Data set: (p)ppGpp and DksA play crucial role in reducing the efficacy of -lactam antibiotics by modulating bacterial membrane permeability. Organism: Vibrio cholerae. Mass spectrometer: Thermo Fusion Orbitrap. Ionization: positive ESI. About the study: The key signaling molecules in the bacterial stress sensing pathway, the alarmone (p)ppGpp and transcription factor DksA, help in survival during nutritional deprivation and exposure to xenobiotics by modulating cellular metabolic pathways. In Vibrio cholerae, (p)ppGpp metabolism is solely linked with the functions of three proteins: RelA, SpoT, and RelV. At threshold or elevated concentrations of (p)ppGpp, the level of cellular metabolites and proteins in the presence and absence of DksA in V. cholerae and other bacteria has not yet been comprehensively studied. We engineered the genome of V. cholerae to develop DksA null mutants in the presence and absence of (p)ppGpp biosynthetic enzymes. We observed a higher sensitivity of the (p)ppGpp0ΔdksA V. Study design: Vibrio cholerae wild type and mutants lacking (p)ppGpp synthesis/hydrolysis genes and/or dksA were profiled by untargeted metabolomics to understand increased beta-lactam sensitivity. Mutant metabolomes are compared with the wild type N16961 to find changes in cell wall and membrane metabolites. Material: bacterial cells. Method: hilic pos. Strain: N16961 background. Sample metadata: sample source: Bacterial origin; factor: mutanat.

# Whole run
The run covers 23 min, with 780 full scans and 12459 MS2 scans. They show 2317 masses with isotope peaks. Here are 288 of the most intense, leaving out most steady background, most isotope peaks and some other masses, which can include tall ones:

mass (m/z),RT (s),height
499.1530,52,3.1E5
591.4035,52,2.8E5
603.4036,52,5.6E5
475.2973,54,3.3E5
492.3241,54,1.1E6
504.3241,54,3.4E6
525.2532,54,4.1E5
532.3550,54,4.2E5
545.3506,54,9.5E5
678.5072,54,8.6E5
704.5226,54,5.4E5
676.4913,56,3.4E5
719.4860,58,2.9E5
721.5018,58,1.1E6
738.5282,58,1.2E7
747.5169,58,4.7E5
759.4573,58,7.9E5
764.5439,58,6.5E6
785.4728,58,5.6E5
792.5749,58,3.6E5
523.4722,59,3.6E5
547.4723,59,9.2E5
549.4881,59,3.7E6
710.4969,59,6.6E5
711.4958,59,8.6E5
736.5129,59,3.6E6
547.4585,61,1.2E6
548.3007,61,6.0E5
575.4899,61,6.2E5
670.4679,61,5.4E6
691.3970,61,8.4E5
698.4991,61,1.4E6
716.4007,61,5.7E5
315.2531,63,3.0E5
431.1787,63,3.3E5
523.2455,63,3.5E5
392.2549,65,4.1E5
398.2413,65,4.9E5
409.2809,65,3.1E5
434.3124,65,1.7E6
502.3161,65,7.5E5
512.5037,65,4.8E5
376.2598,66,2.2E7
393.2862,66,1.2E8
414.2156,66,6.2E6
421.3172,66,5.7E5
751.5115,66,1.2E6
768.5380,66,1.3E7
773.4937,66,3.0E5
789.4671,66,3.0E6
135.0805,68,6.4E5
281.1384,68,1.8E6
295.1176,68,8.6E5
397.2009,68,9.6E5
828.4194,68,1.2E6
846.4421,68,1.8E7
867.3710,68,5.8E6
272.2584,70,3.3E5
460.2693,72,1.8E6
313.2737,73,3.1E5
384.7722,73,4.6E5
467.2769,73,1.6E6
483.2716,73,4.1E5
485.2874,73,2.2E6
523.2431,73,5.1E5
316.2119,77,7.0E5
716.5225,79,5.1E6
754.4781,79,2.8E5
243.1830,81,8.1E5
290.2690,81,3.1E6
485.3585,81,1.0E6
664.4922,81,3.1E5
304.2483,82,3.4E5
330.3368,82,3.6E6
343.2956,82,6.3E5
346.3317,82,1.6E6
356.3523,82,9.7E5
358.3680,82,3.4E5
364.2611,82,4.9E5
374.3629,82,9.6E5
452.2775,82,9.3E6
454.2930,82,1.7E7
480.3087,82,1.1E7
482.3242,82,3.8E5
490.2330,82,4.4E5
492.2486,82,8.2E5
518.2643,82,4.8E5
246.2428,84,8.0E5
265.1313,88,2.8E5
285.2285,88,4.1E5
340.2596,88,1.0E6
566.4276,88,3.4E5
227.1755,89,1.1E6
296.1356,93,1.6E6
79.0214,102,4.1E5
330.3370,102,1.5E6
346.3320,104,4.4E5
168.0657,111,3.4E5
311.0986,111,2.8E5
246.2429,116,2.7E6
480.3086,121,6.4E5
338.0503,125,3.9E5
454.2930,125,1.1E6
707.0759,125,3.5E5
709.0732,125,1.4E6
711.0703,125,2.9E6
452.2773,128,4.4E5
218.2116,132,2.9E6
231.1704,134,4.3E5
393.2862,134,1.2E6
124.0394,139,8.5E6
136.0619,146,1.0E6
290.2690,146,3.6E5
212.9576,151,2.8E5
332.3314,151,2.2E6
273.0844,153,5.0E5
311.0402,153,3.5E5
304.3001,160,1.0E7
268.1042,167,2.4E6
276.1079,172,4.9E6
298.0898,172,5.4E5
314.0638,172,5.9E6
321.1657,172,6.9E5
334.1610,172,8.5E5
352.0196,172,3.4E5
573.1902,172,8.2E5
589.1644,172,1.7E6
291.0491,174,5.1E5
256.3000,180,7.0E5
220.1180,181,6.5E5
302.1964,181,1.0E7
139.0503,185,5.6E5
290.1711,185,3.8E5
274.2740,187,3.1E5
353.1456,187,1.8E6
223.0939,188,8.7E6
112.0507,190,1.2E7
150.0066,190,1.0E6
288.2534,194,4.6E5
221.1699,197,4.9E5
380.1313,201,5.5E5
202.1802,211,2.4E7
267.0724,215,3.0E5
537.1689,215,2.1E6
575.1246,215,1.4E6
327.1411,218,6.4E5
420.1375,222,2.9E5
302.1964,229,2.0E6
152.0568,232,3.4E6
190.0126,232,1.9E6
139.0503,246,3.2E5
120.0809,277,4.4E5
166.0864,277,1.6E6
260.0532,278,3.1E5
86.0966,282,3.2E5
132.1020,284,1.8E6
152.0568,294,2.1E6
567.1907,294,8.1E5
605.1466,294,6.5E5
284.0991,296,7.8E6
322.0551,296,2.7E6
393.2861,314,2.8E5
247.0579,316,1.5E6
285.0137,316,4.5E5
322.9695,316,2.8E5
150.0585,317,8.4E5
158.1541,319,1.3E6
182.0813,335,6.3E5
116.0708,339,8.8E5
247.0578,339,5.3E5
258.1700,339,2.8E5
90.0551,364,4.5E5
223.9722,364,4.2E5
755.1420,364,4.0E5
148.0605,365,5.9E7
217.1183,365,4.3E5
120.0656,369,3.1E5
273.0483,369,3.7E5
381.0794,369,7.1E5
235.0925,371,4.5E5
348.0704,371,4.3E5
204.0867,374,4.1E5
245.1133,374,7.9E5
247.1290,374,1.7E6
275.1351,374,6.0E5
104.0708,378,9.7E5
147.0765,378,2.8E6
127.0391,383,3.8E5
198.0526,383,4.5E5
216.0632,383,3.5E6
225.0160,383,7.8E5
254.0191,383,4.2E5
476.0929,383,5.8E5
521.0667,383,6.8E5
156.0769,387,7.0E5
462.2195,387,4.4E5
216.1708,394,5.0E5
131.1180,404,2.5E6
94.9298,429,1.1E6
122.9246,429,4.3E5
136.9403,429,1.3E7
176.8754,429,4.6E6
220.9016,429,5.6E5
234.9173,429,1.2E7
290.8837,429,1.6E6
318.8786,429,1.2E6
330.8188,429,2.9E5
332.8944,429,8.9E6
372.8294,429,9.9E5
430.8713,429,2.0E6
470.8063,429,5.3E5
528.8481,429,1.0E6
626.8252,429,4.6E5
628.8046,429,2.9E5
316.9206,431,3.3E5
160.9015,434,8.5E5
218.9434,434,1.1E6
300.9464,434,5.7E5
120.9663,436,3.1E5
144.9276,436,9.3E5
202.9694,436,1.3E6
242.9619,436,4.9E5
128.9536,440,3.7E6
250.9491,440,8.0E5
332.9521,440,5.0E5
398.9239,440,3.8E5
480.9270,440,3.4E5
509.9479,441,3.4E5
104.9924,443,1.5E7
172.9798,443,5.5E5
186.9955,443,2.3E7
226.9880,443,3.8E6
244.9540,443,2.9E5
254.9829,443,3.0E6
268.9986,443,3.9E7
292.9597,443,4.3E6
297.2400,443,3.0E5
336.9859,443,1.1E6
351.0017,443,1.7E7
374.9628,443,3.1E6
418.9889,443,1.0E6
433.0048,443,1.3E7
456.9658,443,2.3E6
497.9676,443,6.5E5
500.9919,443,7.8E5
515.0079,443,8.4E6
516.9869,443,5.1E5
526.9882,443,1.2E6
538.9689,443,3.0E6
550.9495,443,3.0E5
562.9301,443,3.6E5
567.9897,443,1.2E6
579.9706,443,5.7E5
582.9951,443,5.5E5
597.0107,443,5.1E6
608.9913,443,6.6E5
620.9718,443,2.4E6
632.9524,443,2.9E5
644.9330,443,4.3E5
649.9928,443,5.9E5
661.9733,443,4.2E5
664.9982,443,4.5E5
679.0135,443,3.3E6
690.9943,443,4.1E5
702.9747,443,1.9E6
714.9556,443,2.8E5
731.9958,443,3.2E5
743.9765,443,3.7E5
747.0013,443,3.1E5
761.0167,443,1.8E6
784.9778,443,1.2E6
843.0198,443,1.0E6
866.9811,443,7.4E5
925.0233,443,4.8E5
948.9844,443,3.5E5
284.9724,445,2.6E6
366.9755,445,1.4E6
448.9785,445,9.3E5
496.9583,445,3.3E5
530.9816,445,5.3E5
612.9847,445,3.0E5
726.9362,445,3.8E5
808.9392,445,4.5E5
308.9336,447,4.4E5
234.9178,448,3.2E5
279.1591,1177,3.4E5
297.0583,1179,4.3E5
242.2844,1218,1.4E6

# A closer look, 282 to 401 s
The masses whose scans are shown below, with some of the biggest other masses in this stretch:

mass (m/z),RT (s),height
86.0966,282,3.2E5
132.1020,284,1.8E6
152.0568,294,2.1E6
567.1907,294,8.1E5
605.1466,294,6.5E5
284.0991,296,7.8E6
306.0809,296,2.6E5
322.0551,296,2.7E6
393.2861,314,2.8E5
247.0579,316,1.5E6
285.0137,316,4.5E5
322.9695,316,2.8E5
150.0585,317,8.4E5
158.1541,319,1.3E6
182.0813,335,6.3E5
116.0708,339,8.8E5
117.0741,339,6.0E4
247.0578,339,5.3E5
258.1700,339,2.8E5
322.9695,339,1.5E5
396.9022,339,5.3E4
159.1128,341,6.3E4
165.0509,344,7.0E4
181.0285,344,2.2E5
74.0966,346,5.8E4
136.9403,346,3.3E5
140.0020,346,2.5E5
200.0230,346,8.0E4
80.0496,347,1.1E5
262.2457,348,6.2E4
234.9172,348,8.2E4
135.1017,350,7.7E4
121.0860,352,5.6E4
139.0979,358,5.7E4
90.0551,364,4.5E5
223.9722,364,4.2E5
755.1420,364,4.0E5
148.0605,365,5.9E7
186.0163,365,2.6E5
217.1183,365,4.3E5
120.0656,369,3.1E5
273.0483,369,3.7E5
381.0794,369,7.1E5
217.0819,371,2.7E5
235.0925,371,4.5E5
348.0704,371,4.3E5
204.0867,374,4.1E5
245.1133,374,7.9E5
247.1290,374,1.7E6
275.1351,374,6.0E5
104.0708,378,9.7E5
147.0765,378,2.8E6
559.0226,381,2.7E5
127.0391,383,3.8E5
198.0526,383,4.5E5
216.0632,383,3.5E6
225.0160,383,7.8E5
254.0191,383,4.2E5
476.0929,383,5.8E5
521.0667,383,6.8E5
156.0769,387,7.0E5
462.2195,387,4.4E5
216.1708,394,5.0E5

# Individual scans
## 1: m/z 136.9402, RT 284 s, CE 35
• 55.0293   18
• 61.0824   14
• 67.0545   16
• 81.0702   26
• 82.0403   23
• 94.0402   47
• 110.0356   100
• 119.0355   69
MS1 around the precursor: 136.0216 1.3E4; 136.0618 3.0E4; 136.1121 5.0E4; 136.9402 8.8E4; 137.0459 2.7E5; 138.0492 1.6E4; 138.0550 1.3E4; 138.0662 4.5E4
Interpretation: No annotation. The spectrum may be mixed.

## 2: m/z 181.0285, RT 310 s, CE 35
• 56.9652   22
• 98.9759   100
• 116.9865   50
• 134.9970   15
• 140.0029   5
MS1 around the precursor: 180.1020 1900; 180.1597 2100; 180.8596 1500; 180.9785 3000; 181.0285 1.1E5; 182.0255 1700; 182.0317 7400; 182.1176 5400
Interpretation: Likely inorganic or metal-containing ion. (p = 0.80)

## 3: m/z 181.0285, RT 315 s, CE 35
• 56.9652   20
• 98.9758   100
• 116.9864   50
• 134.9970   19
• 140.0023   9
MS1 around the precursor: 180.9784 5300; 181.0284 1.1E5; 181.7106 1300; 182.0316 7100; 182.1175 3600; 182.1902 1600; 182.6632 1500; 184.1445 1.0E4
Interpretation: Likely inorganic or metal-containing ion. (p = 0.80)

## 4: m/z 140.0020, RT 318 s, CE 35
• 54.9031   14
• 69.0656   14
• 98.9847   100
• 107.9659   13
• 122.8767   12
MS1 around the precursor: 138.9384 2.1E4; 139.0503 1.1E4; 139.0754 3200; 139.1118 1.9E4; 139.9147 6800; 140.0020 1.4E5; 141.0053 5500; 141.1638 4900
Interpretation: Likely inorganic or metal-containing ion. (p = 0.65)

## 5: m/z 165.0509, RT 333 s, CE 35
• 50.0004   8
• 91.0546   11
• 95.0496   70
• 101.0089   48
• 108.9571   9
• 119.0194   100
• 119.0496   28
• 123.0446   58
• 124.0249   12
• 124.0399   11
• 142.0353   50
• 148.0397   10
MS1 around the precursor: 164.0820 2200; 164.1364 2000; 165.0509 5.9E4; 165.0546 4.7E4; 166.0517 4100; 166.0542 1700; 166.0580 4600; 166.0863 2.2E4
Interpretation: Likely magnesium adduct ion: MgC6H9N2O2+. (p = 0.59)

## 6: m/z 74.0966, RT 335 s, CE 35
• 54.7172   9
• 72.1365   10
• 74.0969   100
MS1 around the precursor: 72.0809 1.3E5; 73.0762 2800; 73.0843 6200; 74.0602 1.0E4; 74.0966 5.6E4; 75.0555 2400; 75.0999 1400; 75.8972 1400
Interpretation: Ion formula C4H12N+; adduct and structure open. This scan alone may not settle the call.

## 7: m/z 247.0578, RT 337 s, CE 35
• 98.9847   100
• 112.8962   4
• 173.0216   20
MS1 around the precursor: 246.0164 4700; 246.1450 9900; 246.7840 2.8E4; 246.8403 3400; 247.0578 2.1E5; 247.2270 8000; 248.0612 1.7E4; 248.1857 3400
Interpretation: Likely glycero-3-phospho-(1'-glycerol), O=P(O)(OCC(O)CO)OCC(O)CO (C6H15O8P, [M+H]+). (p = 0.72).
Ranked candidates for C6H15O8P [M+H]+:
- glycero-3-phospho-(1'-glycerol), O=P(O)(OCC(O)CO)OCC(O)CO (0.72)
- O=P(O)(OCC(O)CO)OC(CO)CO (0.04)
- not listed (0.24)
Peak formulas, by exact mass:
- 98.9847: H4O4P+ (loss of C6H12O4)
- 173.0216: C3H10O6P+ (loss of C3H6O2)

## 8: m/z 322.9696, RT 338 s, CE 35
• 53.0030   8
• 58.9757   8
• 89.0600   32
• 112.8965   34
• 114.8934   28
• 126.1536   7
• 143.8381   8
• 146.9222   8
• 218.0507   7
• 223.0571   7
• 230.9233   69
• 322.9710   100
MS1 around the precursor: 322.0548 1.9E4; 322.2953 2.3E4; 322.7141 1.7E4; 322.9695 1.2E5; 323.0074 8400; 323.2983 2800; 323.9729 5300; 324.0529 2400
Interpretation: Likely inorganic or metal-containing ion. (p = 0.80)

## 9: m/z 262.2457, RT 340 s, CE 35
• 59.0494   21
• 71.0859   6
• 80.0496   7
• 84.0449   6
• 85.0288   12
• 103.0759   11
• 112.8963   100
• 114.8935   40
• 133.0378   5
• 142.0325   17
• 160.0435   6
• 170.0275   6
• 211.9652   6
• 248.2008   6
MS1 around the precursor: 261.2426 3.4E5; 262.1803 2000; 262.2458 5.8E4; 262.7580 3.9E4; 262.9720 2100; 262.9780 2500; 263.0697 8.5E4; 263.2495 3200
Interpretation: Ion formula C15H33O3+; adduct and structure open. What was isolated is the M+1 isotope of that ion.

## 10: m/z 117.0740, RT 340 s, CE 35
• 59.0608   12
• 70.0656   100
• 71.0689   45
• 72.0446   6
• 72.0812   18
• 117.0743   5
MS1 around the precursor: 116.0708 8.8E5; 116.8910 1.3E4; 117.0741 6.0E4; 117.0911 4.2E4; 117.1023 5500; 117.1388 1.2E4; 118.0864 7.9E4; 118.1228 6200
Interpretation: C5H10NO2+; most likely C5H9NO2 as [M+H]+. No structure assigned. What was isolated is the M+1 isotope of that ion. (p = 0.73) The spectrum may be mixed.

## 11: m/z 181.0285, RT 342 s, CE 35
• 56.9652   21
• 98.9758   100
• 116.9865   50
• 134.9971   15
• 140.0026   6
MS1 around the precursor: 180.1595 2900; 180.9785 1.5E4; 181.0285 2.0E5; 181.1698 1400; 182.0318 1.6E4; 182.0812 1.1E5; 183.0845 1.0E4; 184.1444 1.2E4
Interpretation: Likely inorganic or metal-containing ion. (p = 0.80)

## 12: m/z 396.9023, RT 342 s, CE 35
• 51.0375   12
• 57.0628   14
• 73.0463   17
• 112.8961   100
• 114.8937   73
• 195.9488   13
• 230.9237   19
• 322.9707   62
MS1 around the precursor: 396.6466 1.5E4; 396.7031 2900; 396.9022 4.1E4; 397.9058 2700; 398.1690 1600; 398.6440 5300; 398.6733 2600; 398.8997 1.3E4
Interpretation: Likely inorganic or metal-containing ion. (p = 0.80)

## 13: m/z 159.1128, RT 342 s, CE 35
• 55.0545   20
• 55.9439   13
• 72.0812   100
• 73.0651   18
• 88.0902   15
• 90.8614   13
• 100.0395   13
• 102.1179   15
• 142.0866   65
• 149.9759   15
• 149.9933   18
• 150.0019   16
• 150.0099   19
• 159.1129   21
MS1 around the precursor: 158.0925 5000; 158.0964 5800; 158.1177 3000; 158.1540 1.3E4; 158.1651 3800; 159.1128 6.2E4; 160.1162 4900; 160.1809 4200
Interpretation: Ion formula C7H15N2O2+; adduct and structure open. This scan alone may not settle the call. (p = 0.92).
Peak formulas, by exact mass:
- 55.0545: C4H7+ (loss of C3H8N2O2)
- 72.0812: C4H10N+ (loss of C3H5NO2)
- 73.0651: C4H9O+ (loss of C3H6N2O)
- 100.0395: C4H6NO2+ (loss of C3H9N)
- 142.0866: C7H12NO2+ (loss of NH3)
- 159.1129: precursor

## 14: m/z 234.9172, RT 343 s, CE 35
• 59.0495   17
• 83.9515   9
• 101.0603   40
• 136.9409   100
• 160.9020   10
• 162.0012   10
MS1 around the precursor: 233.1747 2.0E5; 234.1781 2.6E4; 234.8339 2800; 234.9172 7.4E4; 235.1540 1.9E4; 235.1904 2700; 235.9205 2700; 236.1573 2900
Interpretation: Neutral losses: H3PO4 to 136.9409.

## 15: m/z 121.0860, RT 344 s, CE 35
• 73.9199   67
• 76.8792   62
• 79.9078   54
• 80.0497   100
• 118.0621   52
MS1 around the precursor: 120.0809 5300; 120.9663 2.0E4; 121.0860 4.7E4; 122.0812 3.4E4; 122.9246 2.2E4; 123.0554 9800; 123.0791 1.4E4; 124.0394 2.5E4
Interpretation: Ion formula probably C5H13O3+. Some main peaks are unassigned, so the spectrum may be mixed.

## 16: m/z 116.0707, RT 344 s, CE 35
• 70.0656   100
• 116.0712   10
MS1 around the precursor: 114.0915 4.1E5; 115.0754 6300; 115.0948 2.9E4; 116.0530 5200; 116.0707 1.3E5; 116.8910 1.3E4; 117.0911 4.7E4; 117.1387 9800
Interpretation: C5H10NO2+; most likely C5H9NO2 as [M+H]+. No structure assigned. (p = 0.78).
Ranked candidates for C5H9NO2 [M+H]+:
- Proline, O=C(O)C1CCCN1 (0.36)
- Allylglycine, C=CCC(N)C(=O)O (0.04)
- not listed (0.60)
Peak formulas, by exact mass:
- 70.0656: C4H8N+ (loss of CH2O2)
- 116.0712: precursor

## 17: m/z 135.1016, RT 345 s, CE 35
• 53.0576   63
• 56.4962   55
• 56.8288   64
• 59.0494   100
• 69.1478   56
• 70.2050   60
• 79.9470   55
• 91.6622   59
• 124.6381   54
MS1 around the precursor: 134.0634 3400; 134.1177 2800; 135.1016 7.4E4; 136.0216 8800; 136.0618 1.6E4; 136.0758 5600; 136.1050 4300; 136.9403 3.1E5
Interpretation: C6H15O3+; most likely C6H14O3 as [M+H]+. No structure assigned. Some main peaks are unassigned, so the spectrum may be mixed.

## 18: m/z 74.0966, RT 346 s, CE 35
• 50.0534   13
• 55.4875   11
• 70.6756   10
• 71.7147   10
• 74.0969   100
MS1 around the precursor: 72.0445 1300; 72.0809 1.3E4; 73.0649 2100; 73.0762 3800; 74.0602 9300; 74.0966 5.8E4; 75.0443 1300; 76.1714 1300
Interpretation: Ion formula probably C4H12N+. This scan alone may not settle the call.

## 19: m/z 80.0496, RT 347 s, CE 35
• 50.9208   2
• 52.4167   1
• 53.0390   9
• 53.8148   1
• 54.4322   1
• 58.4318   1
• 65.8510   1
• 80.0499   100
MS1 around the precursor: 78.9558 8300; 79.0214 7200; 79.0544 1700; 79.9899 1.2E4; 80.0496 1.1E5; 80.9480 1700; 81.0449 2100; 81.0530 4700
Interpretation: Ion formula C5H6N+; adduct and structure open. This scan alone may not settle the call. (p = 0.96).
Peak formulas, by exact mass:
- 53.0390: C4H5+ (loss of HCN)
- 80.0499: precursor

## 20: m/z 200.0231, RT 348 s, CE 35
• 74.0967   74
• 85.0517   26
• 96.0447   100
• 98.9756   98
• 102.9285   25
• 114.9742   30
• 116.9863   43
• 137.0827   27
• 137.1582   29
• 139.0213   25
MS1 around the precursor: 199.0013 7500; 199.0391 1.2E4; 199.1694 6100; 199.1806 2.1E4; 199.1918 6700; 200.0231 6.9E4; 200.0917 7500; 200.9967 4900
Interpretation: Likely inorganic or metal-containing ion. This scan alone may not settle the call. (p = 0.78)

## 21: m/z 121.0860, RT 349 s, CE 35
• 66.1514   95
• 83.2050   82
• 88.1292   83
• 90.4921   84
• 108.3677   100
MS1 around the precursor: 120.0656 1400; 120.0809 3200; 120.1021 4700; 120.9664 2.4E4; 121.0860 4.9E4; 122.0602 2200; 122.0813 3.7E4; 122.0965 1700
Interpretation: Ion formula probably C5H13O3+. This scan alone may not settle the call. Some main peaks are unassigned, so the spectrum may be mixed.

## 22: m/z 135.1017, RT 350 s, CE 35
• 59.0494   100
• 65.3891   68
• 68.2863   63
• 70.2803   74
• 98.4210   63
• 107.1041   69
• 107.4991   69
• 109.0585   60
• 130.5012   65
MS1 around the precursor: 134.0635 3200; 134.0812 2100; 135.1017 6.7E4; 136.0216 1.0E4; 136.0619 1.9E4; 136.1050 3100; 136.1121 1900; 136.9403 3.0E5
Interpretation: C6H15O3+; most likely C6H14O3 as [M+H]+. No structure assigned. Some main peaks are unassigned, so the spectrum may be mixed.

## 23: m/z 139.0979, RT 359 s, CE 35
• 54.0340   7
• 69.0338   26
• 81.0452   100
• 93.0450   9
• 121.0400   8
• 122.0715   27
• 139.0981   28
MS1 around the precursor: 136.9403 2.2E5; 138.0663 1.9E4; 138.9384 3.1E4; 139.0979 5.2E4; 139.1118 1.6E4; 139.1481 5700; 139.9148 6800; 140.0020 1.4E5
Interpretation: Ion formula C6H11N4+; adduct and structure open. (p = 1.00).
Peak formulas, by exact mass:
- 54.0340: C3H4N+ (loss of C3H7N3)
- 81.0452: C4H5N2+ (loss of C2H6N2)
- 93.0450: C5H5N2+ (loss of CH6N2)
- 122.0715: C6H8N3+ (loss of NH3)
- 139.0981: precursor

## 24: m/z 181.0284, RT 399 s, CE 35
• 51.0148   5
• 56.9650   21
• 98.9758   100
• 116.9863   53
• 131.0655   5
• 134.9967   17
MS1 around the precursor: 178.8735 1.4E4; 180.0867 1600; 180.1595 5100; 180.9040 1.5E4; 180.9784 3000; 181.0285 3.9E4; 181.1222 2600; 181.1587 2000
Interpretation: Likely inorganic or metal-containing ion. (p = 0.80)

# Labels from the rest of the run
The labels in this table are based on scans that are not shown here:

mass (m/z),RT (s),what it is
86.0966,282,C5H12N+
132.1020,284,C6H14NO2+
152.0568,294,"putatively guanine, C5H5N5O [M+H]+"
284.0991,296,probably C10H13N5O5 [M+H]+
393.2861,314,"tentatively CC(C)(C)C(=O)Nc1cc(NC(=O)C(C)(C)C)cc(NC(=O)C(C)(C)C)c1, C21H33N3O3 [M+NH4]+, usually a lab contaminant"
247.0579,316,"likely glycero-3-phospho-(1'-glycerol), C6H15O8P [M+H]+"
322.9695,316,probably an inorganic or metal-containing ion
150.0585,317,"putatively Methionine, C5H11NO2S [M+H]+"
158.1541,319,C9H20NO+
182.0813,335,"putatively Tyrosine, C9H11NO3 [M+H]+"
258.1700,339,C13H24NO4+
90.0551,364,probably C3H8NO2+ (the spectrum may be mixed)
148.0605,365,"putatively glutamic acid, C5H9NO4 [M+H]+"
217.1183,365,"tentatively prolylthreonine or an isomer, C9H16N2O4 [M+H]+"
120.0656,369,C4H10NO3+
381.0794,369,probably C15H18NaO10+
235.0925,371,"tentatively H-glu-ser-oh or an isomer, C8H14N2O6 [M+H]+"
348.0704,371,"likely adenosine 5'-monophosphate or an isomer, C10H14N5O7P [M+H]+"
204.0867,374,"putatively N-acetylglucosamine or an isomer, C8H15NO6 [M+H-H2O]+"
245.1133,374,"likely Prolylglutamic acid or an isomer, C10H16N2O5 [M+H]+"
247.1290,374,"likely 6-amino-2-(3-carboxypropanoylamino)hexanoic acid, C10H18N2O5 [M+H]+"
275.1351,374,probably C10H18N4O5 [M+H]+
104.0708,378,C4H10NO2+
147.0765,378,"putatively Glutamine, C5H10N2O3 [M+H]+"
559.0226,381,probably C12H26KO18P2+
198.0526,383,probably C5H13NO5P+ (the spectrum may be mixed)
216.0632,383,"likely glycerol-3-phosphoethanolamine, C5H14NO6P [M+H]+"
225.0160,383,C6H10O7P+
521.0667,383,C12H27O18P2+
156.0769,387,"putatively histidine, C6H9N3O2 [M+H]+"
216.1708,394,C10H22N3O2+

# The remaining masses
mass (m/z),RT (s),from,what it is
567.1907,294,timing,probably [2M+H]+ of the molecule that gives 284.0991 (C10H13N5O5)
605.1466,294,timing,probably [2M+K]+ of the molecule that gives 284.0991 (C10H13N5O5)
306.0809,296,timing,probably [M+Na]+ of the molecule that gives 284.0991 (C10H13N5O5)
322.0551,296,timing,probably [M+K]+ of the molecule that gives 284.0991 (C10H13N5O5)
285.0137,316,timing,probably [M+K]+ of the molecule that gives 247.0579 (likely glycero-3-phospho-(1'-glycerol))
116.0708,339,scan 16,probably C5H9NO2 [M+H]+
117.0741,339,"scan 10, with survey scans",probably an isotope peak of 116.0708
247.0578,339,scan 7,"likely glycero-3-phospho-(1'-glycerol), C6H15O8P [M+H]+"
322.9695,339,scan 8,probably an inorganic or metal-containing ion
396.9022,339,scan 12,probably an inorganic or metal-containing ion
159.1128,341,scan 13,probably C7H15N2O2+
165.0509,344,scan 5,probably a magnesium adduct ion
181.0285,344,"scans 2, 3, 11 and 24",probably an inorganic or metal-containing ion
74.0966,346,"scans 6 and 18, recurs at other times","probably C4H12N+ (perhaps background, or a peak's tail)"
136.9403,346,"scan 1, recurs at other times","unknown (perhaps background, or a peak's tail)"
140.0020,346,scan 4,probably an inorganic or metal-containing ion
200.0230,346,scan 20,probably an inorganic or metal-containing ion
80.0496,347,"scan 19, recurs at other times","probably C5H6N+ (perhaps background, or a peak's tail)"
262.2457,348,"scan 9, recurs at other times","perhaps an isotope peak of C15H33O3+ (perhaps background, or a peak's tail)"
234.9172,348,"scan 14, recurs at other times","unknown (perhaps background, or a peak's tail)"
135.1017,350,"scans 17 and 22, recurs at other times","probably C6H14O3 [M+H]+ (the spectrum may be mixed) (perhaps background, or a peak's tail)"
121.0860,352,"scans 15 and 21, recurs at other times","tentatively C5H13O3+ (the spectrum may be mixed) (perhaps background, or a peak's tail)"
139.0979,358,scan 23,C6H11N4+
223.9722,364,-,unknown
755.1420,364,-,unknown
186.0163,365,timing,probably [M+K]+ of the molecule that gives 148.0605 (putatively glutamic acid)
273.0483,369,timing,probably [M+K]+ of the molecule that gives 235.0925 (tentatively H-glu-ser-oh or an isomer)
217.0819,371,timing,probably [M+H-H2O]+ of the molecule that gives 235.0925 (tentatively H-glu-ser-oh or an isomer)
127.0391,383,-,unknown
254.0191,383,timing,probably [M+K]+ of the molecule that gives 216.0632 (likely glycerol-3-phosphoethanolamine)
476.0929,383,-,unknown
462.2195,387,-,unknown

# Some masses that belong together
- At 296 s, 5 masses probably come from one molecule, C10H13N5O5: 284.0991 [M+H]+, 306.0809 [M+Na]+, 322.0551 [M+K]+, 567.1907 [2M+H]+ and 605.1466 [2M+K]+.
- At 316 s, 2 masses probably come from one molecule, likely glycero-3-phospho-(1'-glycerol) (C6H15O8P): 247.0579 [M+H]+ and 285.0137 [M+K]+.
- At 365 s, 2 masses probably come from one molecule, putatively glutamic acid (C5H9NO4): 148.0605 [M+H]+ and 186.0163 [M+K]+.
- At 371 s, 3 masses probably come from one molecule, tentatively H-glu-ser-oh or an isomer (C8H14N2O6): 235.0925 [M+H]+, 273.0483 [M+K]+ and 217.0819 [M+H-H2O]+.
- At 383 s, 2 masses probably come from one molecule, likely glycerol-3-phosphoethanolamine (C5H14NO6P): 216.0632 [M+H]+ and 254.0191 [M+K]+.